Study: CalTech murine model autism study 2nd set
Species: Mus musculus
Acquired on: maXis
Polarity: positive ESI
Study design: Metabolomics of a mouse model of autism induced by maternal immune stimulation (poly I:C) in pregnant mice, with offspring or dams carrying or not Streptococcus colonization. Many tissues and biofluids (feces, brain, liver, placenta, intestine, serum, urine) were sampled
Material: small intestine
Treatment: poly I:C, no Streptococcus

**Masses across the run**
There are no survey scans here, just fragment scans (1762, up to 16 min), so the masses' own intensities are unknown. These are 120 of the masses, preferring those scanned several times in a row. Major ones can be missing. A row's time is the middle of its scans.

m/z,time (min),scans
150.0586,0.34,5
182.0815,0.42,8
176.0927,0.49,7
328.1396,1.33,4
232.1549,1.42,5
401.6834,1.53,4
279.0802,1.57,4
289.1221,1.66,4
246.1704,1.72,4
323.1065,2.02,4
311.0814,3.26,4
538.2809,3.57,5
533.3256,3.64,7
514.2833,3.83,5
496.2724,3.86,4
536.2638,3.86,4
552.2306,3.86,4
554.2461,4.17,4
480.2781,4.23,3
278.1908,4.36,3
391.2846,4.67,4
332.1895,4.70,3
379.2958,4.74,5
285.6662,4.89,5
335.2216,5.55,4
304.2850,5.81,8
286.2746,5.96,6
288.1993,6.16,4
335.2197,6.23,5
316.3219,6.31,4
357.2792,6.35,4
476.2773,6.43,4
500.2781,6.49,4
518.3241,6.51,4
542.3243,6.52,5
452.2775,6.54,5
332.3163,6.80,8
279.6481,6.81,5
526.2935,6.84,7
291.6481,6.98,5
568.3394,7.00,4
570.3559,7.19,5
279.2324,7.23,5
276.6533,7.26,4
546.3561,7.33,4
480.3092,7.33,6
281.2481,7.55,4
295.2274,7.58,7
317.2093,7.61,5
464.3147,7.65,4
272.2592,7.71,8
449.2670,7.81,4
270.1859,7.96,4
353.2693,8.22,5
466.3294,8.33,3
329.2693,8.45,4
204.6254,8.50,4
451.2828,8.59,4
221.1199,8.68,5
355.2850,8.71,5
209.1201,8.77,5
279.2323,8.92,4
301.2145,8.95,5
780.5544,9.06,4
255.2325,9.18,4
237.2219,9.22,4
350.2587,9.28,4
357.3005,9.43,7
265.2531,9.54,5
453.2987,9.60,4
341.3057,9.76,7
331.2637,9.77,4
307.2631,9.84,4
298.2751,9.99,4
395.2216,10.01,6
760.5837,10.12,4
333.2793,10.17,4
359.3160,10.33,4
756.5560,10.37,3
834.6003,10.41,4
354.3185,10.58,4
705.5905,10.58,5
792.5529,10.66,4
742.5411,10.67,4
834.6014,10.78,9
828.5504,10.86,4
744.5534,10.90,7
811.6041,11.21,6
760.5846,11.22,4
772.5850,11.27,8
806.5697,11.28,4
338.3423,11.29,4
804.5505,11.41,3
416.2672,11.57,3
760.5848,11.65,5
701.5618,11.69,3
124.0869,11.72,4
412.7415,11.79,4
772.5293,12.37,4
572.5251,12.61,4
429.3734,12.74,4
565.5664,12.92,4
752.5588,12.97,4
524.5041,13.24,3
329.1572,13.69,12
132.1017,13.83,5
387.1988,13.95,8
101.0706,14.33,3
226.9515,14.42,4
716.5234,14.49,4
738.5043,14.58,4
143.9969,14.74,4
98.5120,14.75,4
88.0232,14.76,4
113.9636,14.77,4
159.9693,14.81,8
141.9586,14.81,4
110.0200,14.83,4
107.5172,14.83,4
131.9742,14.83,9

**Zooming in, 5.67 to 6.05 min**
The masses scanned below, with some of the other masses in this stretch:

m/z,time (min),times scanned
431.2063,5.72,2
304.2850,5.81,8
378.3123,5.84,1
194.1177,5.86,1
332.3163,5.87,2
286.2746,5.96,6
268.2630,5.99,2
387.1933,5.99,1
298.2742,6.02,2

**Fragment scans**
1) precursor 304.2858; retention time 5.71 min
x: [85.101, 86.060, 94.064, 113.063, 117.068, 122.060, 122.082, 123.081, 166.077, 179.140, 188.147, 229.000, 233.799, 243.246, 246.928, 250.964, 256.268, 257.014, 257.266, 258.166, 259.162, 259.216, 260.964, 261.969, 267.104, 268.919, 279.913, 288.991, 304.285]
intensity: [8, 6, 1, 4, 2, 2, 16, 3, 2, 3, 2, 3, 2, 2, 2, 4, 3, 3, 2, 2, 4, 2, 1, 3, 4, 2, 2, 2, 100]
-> Ion formula probably C17H38NO3+. A better scan would help confirm this.

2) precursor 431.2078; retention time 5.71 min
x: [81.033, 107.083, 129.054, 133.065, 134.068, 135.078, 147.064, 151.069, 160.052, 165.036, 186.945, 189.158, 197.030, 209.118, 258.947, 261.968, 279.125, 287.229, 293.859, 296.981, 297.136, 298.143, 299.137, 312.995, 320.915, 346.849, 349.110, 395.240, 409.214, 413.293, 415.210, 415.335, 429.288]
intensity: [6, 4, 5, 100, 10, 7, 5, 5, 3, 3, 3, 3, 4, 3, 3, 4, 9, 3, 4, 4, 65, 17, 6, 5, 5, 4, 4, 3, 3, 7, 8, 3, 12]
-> Ion formula C24H31O7+; adduct and structure open. A better scan would help confirm this.

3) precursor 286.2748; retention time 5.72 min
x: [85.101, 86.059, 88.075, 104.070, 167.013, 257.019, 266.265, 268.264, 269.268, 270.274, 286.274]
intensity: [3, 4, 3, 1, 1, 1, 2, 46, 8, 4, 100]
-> Ion C17H36NO2+, likely [M+H]+ of C17H35NO2; structure open. A better scan would help confirm this. Confidence 0.75.
Peak formulas, by exact mass: m/z 85.101 C6H13+; m/z 86.059 C4H8NO+; m/z 88.075 C4H10NO+; m/z 268.264 C17H34NO+; m/z 286.274 C17H36NO2+ precursor

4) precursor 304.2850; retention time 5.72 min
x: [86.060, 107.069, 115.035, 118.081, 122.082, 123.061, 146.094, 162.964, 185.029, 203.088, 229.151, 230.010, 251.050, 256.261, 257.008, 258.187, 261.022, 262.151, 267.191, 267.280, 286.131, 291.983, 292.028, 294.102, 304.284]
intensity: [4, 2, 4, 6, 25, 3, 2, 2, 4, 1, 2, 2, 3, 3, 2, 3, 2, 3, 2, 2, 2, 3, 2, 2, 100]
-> Ion formula probably C17H38NO3+. A better scan would help confirm this.

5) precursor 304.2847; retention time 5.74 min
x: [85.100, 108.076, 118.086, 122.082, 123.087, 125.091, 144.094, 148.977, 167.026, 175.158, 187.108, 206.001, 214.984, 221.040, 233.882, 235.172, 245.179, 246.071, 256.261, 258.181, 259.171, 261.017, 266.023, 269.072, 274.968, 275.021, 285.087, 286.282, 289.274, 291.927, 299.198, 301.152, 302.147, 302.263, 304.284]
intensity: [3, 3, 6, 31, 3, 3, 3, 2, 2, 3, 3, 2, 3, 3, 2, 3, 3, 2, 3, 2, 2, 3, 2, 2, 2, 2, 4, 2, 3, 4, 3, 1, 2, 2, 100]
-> Ion formula probably C17H38NO3+. Confidence 0.76.
Peak formulas, by exact mass: m/z 118.086 C5H12NO2+; m/z 122.082 C4H12NO3+; m/z 304.284 C17H38NO3+ precursor

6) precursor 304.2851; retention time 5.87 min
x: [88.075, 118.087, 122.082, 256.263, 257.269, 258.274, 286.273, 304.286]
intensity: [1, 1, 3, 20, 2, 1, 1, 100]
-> Ion formula probably C17H38NO3+. A better scan would help confirm this. Confidence 0.89.
Peak formulas, by exact mass: m/z 122.082 C4H12NO3+; m/z 256.263 C16H34NO+; m/z 304.286 C17H38NO3+ precursor

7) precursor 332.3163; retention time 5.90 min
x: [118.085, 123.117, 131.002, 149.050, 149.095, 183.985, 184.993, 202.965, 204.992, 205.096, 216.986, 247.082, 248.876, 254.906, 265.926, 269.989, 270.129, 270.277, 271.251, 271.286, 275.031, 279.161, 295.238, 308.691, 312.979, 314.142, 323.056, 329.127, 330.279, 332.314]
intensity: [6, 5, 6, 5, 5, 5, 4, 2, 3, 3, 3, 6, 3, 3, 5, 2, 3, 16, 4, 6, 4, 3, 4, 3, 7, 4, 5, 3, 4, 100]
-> Ion formula C19H42NO3+; adduct and structure open. A better scan would help confirm this.

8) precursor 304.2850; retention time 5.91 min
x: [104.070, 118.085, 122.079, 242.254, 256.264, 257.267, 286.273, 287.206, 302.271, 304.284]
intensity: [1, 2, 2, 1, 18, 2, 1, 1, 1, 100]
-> Ion formula probably C17H38NO3+. A better scan would help confirm this. Confidence 0.78.
Peak formulas, by exact mass: m/z 104.070 C4H10NO2+; m/z 256.264 C16H34NO+; m/z 304.284 C17H38NO3+ precursor

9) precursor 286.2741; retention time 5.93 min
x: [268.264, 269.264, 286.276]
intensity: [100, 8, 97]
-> Ion C17H36NO2+, likely [M+H]+ of C17H35NO2; structure open. A better scan would help confirm this. Confidence 0.73.
Peak formulas, by exact mass: m/z 268.264 C17H34NO+; m/z 286.276 C17H36NO2+ precursor

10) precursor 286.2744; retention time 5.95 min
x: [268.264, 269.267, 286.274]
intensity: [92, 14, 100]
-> Ion C17H36NO2+, likely [M+H]+ of C17H35NO2; structure open. Confidence 0.91.
Peak formulas, by exact mass: m/z 268.264 C17H34NO+; m/z 286.274 C17H36NO2+ precursor

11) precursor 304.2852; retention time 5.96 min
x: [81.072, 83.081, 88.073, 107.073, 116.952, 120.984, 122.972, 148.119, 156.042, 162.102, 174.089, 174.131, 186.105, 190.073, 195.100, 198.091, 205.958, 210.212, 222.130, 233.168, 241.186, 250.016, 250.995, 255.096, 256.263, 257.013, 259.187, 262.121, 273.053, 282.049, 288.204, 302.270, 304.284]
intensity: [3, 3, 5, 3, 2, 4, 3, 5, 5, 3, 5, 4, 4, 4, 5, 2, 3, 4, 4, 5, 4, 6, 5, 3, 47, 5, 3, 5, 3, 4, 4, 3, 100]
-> Ion formula probably C17H38NO3+.

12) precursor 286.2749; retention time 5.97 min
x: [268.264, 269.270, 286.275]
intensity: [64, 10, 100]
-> Ion C17H36NO2+, likely [M+H]+ of C17H35NO2; structure open. A better scan would help confirm this. Confidence 0.78.
Candidates for C17H35NO2 [M+H]+, with the chance of each: 3-dehydro-15-methylhexadecasphinganine, CC(C)CCCCCCCCCCCC(=O)C(N)CO, p=0.09; something else, p=0.91
Peak formulas, by exact mass: m/z 268.264 C17H34NO+; m/z 286.275 C17H36NO2+ precursor

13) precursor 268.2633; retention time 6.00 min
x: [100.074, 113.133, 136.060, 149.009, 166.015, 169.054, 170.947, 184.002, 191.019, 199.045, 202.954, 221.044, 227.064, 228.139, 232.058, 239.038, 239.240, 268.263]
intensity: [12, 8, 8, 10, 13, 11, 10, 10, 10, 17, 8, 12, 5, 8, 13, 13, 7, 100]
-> Ion formula probably C17H34NO+. A better scan would help confirm this.

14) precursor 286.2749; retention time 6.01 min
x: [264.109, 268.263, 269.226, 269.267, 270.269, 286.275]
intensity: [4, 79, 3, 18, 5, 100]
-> Ion C17H36NO2+, likely [M+H]+ of C17H35NO2; structure open. A better scan would help confirm this. Confidence 0.73.
Peak formulas, by exact mass: m/z 268.263 C17H34NO+; m/z 286.275 C17H36NO2+ precursor

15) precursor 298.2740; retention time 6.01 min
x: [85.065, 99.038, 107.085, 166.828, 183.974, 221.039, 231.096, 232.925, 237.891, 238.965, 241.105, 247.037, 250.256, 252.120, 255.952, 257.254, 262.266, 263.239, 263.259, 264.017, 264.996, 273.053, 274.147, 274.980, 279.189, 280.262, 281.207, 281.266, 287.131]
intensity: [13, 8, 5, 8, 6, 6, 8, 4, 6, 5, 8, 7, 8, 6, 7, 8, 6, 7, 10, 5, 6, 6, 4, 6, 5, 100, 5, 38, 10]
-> Ion formula probably C18H36NO2+.

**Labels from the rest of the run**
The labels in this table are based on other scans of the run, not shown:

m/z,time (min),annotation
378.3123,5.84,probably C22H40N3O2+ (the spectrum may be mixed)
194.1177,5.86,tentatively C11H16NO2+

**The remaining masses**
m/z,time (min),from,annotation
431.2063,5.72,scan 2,probably C24H31O7+
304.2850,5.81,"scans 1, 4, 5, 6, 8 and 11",tentatively C17H38NO3+
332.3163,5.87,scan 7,probably C19H42NO3+
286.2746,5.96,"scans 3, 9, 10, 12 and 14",probably C17H35NO2 [M+H]+
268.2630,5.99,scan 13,tentatively C17H34NO+
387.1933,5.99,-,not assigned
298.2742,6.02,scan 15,tentatively C18H36NO2+